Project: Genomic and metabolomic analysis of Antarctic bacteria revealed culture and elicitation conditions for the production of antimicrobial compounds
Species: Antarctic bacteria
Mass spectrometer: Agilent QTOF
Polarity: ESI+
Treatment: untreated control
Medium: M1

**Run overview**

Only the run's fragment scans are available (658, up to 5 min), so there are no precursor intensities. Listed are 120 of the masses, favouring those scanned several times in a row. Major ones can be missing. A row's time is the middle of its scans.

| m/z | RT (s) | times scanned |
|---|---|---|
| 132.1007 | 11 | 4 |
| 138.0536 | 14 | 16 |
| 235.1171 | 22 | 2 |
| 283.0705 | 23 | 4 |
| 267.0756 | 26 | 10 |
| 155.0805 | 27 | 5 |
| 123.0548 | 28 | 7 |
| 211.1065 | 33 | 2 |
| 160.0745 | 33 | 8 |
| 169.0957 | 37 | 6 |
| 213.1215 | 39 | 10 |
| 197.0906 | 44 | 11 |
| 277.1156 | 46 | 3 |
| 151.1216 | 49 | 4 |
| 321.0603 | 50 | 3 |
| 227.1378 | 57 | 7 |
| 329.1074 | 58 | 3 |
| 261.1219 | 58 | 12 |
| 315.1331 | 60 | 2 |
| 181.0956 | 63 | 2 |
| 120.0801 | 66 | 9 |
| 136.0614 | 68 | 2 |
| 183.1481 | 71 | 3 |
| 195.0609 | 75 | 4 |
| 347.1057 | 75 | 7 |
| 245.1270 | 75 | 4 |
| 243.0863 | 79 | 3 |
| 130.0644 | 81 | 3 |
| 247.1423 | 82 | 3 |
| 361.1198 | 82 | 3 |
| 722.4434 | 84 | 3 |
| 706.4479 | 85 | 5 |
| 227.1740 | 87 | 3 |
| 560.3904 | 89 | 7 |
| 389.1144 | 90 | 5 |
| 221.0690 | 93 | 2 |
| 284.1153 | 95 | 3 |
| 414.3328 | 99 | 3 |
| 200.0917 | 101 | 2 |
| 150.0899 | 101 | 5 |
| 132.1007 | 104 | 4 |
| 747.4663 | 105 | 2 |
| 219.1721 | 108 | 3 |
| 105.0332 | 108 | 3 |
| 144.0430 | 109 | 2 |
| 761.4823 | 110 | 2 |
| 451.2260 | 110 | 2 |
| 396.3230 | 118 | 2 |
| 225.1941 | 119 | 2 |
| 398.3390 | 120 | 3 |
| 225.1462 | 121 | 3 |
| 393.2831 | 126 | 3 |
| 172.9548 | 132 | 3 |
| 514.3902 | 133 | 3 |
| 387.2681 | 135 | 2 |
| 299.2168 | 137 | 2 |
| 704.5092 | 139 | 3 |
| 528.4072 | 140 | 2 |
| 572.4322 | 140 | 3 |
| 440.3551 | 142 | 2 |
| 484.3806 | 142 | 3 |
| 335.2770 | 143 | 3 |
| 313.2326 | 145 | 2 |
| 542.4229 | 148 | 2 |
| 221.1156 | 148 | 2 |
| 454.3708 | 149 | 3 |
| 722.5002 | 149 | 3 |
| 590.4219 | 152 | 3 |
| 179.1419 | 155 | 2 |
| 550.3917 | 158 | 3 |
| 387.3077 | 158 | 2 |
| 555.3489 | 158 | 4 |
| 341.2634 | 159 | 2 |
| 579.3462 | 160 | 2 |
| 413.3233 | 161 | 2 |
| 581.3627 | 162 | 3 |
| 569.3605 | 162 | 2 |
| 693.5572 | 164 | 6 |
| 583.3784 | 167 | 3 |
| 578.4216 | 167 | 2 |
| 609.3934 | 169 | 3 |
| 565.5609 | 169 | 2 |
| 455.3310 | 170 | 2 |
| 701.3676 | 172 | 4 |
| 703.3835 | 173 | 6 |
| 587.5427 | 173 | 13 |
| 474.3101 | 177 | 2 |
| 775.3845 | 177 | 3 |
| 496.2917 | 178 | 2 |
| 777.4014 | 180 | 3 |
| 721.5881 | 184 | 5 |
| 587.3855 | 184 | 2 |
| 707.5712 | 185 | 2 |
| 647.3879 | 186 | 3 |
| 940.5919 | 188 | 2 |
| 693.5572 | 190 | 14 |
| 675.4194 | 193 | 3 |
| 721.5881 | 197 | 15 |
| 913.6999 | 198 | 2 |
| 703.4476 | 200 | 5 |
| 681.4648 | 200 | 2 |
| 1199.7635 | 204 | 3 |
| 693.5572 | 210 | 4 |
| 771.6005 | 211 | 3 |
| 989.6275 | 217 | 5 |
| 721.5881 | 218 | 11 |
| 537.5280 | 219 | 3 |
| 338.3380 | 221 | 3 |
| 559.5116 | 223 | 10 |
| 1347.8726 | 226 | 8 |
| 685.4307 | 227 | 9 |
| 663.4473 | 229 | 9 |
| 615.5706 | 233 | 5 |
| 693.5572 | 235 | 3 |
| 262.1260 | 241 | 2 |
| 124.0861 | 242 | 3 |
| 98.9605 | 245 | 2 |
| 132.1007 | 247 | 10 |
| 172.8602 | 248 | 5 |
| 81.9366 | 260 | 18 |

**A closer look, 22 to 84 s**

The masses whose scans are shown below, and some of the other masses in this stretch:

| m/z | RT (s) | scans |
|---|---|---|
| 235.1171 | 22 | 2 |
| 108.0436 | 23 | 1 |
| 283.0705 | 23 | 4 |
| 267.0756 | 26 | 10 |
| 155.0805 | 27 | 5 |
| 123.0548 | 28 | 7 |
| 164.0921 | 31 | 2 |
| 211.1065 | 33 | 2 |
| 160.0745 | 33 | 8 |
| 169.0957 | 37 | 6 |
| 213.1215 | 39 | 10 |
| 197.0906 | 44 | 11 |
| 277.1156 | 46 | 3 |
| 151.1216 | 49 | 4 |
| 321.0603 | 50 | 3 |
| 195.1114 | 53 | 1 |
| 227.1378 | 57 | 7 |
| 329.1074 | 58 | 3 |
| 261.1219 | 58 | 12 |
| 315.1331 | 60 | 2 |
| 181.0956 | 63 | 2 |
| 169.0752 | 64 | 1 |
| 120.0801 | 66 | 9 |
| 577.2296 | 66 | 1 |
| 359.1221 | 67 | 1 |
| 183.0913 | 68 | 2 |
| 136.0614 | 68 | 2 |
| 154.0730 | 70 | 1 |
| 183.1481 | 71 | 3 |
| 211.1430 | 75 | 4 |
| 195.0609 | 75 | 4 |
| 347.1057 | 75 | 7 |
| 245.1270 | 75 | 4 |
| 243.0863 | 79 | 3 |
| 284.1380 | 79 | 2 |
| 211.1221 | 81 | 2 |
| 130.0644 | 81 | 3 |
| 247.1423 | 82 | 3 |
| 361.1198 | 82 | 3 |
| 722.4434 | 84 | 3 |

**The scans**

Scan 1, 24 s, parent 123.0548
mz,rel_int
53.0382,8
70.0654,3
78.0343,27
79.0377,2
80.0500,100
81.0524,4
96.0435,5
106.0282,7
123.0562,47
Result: Neutral losses: H3N (ammonia) to 106.0282, CHN (hydrogen cyanide) to 96.0435, CHNO (isocyanic acid) to 80.0500. [M+H]+ of Nicotinamide (C6H6N2O); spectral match. NC(=O)c1cccnc1. (Organoheterocyclic compounds / Pyridines and derivatives)

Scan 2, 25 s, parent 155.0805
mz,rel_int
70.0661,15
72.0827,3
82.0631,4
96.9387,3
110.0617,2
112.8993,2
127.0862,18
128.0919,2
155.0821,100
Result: [M+H]+ of C7H10N2O2; probably Cyclo-prolylglycine, O=C1NCC(=O)N2CCCC12 or a near isomer. Estimated probability 0.86. Class: Carboxylic acids and derivatives. A better scan would help confirm this.

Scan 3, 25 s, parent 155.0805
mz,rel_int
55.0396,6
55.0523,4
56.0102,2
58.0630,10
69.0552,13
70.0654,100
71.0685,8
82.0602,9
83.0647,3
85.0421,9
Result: C7H11N2O2+; most likely C7H10N2O2 as [M+H]+. No structure assigned. Estimated probability 0.92. Class: Carboxylic acids and derivatives. A better scan would help confirm this.
Possible structures for C7H10N2O2 [M+H]+ (probability):
0.43 Cyclo-prolylglycine, O=C1NCC(=O)N2CCCC12
0.20 6,7,8,8a-tetrahydro-4H-pyrrolo[1,2-a]pyrazine-1,3-dione, O=C1CN2CCCC2C(=O)N1
0.37 something else

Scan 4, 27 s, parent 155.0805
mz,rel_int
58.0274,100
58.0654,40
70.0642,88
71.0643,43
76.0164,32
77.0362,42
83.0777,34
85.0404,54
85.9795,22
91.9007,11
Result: C7H11N2O2+; most likely C7H10N2O2 as [M+H]+. No structure assigned. Estimated probability 0.80.

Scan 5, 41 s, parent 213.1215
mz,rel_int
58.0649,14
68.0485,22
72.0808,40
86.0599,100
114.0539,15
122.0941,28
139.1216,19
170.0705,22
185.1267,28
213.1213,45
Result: Peaks explained: 185.1267 C9H17N2O2+, 86.0599 C4H8NO+, 72.0808 C4H10N+. C10H17N2O3+; most likely C10H16N2O3 as [M+H]+. No structure assigned. Estimated probability 0.97. Class: Carboxylic acids and derivatives.
Possible structures for C10H16N2O3 [M+H]+ (probability):
0.48 CC(C)C1NC(=O)C2CC(O)CN2C1=O
0.06 CC(C)C1NC(=O)C2C(O)CCN2C1=O
0.46 something else

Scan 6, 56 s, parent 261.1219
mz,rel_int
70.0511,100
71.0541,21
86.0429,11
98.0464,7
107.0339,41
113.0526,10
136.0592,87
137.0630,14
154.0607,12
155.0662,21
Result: Ion formula C14H17N2O3+; adduct and structure open. A better scan would help confirm this. Some main peaks are unassigned, so the spectrum may be mixed.

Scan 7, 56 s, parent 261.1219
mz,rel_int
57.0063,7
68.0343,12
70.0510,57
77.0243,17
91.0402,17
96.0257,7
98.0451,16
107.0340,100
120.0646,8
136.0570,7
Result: Ion formula C14H17N2O3+; adduct and structure open. A better scan would help confirm this. Some main peaks are unassigned, so the spectrum may be mixed.

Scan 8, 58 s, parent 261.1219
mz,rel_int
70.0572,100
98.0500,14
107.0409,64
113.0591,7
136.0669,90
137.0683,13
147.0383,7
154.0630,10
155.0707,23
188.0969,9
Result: Ion formula C14H17N2O3+; adduct and structure open. A better scan would help confirm this. Some main peaks are unassigned, so the spectrum may be mixed.

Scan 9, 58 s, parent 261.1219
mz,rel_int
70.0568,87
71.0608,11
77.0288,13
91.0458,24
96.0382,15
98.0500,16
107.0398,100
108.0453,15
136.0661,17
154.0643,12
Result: Ion formula C14H17N2O3+; adduct and structure open. A better scan would help confirm this. Some main peaks are unassigned, so the spectrum may be mixed.

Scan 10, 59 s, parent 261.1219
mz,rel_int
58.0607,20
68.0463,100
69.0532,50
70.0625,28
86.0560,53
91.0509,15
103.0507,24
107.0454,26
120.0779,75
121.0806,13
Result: Ion formula C14H17N2O3+; adduct and structure open. A better scan would help confirm this.

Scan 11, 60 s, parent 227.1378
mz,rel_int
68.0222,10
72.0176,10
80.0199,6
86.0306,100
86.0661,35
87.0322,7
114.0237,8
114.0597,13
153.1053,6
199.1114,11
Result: Best ion formula, uncertain: C11H19N2O3+. A better scan would help confirm this. Some main peaks are unassigned, so the spectrum may be mixed.

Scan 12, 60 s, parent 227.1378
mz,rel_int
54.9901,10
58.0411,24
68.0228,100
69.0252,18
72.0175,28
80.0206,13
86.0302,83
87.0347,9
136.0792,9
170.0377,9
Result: Best ion formula, uncertain: C11H19N2O3+. A better scan would help confirm this. Some main peaks are unassigned, so the spectrum may be mixed.

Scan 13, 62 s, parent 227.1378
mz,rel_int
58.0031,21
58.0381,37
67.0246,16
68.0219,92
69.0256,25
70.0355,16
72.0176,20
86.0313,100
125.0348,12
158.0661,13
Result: Best ion formula, uncertain: C11H19N2O3+. A better scan would help confirm this. Some main peaks are unassigned, so the spectrum may be mixed.

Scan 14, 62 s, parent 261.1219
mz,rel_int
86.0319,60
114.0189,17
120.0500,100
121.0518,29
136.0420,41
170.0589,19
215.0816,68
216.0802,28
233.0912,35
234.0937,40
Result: Fragments: 233.0912 C12H13N2O3+, 215.0816 C12H11N2O2+. Ion formula C14H17N2O3+; adduct and structure open.

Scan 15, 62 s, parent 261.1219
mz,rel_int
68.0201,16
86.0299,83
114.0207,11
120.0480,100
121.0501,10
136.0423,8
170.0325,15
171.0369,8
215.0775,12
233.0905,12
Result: Ion formula C14H17N2O3+; adduct and structure open. A better scan would help confirm this. Some main peaks are unassigned, so the spectrum may be mixed.

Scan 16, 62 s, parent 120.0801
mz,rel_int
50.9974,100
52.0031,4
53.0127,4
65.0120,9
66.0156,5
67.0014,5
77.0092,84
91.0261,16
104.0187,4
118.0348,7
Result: Best ion formula, uncertain: C8H10N+. A better scan would help confirm this. Some main peaks are unassigned, so the spectrum may be mixed.

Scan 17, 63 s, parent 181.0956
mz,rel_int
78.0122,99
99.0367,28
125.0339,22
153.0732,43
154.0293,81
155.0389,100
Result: Ion formula C9H13N2O2+; adduct and structure open. A better scan would help confirm this.

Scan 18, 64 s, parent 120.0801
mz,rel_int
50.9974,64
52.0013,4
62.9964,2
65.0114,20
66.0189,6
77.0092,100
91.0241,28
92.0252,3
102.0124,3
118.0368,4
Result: Best ion formula, uncertain: C8H10N+. A better scan would help confirm this. Some main peaks are unassigned, so the spectrum may be mixed.

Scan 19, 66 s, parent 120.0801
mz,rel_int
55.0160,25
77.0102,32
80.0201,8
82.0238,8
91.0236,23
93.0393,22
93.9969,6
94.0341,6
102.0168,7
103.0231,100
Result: Best ion formula, uncertain: C8H10N+. Some main peaks are unassigned, so the spectrum may be mixed.

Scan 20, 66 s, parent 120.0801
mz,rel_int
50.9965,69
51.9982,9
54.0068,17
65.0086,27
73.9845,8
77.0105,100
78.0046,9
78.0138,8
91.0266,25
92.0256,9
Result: Best ion formula, uncertain: C8H10N+. A better scan would help confirm this. Some main peaks are unassigned, so the spectrum may be mixed.

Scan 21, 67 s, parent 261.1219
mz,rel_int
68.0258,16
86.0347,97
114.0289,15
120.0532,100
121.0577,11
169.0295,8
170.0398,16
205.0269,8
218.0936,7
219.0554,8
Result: C14H17N2O3+; most likely C14H16N2O3 as [M+H]+. No structure assigned. Estimated probability 0.93. Class: Carboxylic acids and derivatives. A better scan would help confirm this.
Possible structures for C14H16N2O3 [M+H]+ (probability):
0.44 cyclo(Phe-4-Hyp), O=C1C(Cc2ccccc2)N=C(O)C2CC(O)CN12
0.23 cyclo(-L-Phe-D-6-Hyp), O=C1C(Cc2ccccc2)N=C(O)C2(O)CCCN12
0.05 3S-hydroxylcyclo(S-Pro-S-Phe), O=C1NC(Cc2ccccc2)C(=O)N2C(O)CCC12
0.28 something else

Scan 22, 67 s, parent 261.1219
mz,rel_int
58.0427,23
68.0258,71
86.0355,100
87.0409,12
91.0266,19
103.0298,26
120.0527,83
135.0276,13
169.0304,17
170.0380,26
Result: C14H17N2O3+; most likely C14H16N2O3 as [M+H]+. No structure assigned. Estimated probability 0.93. Class: Carboxylic acids and derivatives. A better scan would help confirm this.
Possible structures for C14H16N2O3 [M+H]+ (probability):
0.44 cyclo(Phe-4-Hyp), O=C1C(Cc2ccccc2)N=C(O)C2CC(O)CN12
0.23 cyclo(-L-Phe-D-6-Hyp), O=C1C(Cc2ccccc2)N=C(O)C2(O)CCCN12
0.05 3S-hydroxylcyclo(S-Pro-S-Phe), O=C1NC(Cc2ccccc2)C(=O)N2C(O)CCC12
0.28 something else

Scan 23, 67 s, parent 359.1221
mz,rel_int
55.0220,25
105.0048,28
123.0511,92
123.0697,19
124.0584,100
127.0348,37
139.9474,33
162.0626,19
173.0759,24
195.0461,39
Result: Best ion formula, uncertain: C22H16N4Na+. Another ion of the same compound would help confirm this. Some main peaks are unassigned, so the spectrum may be mixed.

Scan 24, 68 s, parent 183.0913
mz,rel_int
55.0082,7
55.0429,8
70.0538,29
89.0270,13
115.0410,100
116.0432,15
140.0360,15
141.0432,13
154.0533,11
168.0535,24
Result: C12H11N2+; most likely C12H10N2 as [M+H]+. No structure assigned. A better scan would help confirm this. Estimated probability 0.86.
Possible structures for C12H10N2 [M+H]+ (probability):
0.29 Harman, Cc1nccc2c1[nH]c1ccccc12
0.07 Marinoquinoline A, Cc1nc2ccccc2c2cc[nH]c12
0.04 Marinoquinoline J, Cn1cc2nccc-2c2ccccc21
0.60 something else

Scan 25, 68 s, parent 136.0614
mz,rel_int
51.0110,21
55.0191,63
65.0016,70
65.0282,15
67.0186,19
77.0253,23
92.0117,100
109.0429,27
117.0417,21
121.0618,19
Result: Best ion formula, uncertain: C5H6N5+. Some main peaks are unassigned, so the spectrum may be mixed.

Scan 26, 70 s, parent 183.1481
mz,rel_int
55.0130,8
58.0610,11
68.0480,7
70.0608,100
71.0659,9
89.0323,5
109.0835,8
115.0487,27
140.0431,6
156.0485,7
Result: Best ion formula, uncertain: C10H19N2O+. A better scan would help confirm this. Some main peaks are unassigned, so the spectrum may be mixed.

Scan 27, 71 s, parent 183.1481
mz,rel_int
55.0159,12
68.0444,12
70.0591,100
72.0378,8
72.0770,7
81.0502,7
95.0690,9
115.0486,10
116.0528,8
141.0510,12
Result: Best ion formula, uncertain: C10H19N2O+. A better scan would help confirm this. Some main peaks are unassigned, so the spectrum may be mixed.

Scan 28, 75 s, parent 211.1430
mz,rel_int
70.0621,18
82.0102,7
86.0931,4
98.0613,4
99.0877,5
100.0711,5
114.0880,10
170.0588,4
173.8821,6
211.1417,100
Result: C11H19N2O2+; most likely C11H18N2O2 as [M+H]+. No structure assigned.

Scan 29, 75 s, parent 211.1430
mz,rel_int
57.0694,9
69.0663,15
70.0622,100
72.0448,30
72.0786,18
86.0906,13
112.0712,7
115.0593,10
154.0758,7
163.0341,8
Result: C11H19N2O2+; most likely C11H18N2O2 as [M+H]+. No structure assigned. Some main peaks are unassigned, so the spectrum may be mixed.

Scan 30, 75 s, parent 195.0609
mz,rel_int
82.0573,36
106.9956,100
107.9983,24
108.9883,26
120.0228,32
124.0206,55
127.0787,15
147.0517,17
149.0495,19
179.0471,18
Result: Ion formula C6H15N2OS2+; adduct and structure open. A better scan would help confirm this. Some main peaks are unassigned, so the spectrum may be mixed.

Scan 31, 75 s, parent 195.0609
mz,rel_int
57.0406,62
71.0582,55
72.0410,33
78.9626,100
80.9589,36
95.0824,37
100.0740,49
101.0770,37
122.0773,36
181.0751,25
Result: Ion formula C6H15N2OS2+; adduct and structure open. A better scan would help confirm this. Some main peaks are unassigned, so the spectrum may be mixed.

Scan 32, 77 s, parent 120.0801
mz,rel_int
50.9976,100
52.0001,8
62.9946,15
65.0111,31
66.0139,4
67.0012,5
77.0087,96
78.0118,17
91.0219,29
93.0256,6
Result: Best ion formula, uncertain: C8H10N+. A better scan would help confirm this. Some main peaks are unassigned, so the spectrum may be mixed.

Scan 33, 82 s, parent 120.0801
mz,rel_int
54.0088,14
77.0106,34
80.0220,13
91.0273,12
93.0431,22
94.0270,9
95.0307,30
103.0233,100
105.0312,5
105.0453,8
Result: Best ion formula, uncertain: C8H10N+.

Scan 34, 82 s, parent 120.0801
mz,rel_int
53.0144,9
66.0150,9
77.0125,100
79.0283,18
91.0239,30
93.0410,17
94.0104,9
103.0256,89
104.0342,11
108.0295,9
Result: Best ion formula, uncertain: C8H10N+. A better scan would help confirm this. Some main peaks are unassigned, so the spectrum may be mixed.

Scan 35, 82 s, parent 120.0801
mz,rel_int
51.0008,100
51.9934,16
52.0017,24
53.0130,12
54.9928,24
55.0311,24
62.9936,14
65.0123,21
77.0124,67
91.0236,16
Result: Best ion formula, uncertain: C8H10N+. A better scan would help confirm this. Some main peaks are unassigned, so the spectrum may be mixed.

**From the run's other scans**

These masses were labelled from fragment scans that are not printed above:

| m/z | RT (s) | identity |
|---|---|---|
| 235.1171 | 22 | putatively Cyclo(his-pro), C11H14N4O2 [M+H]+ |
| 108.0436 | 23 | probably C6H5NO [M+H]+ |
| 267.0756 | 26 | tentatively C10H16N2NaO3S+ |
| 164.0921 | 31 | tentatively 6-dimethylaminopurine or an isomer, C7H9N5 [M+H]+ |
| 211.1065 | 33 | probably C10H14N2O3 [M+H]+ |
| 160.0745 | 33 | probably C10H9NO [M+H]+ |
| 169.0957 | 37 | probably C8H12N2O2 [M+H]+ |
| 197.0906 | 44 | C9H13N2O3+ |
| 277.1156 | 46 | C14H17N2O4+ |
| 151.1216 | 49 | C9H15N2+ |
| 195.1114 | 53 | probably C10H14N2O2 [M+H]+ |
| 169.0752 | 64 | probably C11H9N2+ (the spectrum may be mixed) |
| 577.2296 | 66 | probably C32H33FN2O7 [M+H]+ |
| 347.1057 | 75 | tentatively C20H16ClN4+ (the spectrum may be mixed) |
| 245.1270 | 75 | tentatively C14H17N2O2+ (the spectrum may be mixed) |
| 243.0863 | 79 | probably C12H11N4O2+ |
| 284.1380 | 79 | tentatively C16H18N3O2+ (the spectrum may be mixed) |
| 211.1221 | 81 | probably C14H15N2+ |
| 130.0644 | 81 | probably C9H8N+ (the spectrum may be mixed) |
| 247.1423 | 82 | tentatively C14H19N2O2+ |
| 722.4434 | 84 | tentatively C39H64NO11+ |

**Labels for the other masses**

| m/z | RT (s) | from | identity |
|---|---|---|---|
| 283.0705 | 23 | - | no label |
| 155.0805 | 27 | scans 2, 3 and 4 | likely Cyclo-prolylglycine or an isomer, C7H10N2O2 [M+H]+ |
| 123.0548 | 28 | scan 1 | putatively Nicotinamide, C6H6N2O [M+H]+ |
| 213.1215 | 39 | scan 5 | probably C10H16N2O3 [M+H]+ |
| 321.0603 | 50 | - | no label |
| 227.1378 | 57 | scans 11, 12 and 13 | tentatively C11H19N2O3+ (the spectrum may be mixed) |
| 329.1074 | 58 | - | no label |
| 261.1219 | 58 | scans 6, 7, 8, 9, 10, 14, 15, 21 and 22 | probably C14H16N2O3 [M+H]+ |
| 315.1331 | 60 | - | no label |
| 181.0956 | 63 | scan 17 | probably C9H13N2O2+ |
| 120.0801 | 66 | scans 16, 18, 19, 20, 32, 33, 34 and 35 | tentatively C8H10N+ (the spectrum may be mixed) |
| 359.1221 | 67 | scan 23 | tentatively C22H16N4Na+ (the spectrum may be mixed) |
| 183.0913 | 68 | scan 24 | probably C12H10N2 [M+H]+ |
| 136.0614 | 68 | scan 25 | tentatively C5H6N5+ (the spectrum may be mixed) |
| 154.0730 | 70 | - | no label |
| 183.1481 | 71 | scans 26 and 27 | tentatively C10H19N2O+ (the spectrum may be mixed) |
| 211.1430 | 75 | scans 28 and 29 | probably C11H18N2O2 [M+H]+ |
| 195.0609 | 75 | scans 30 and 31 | probably C6H15N2OS2+ (the spectrum may be mixed) |
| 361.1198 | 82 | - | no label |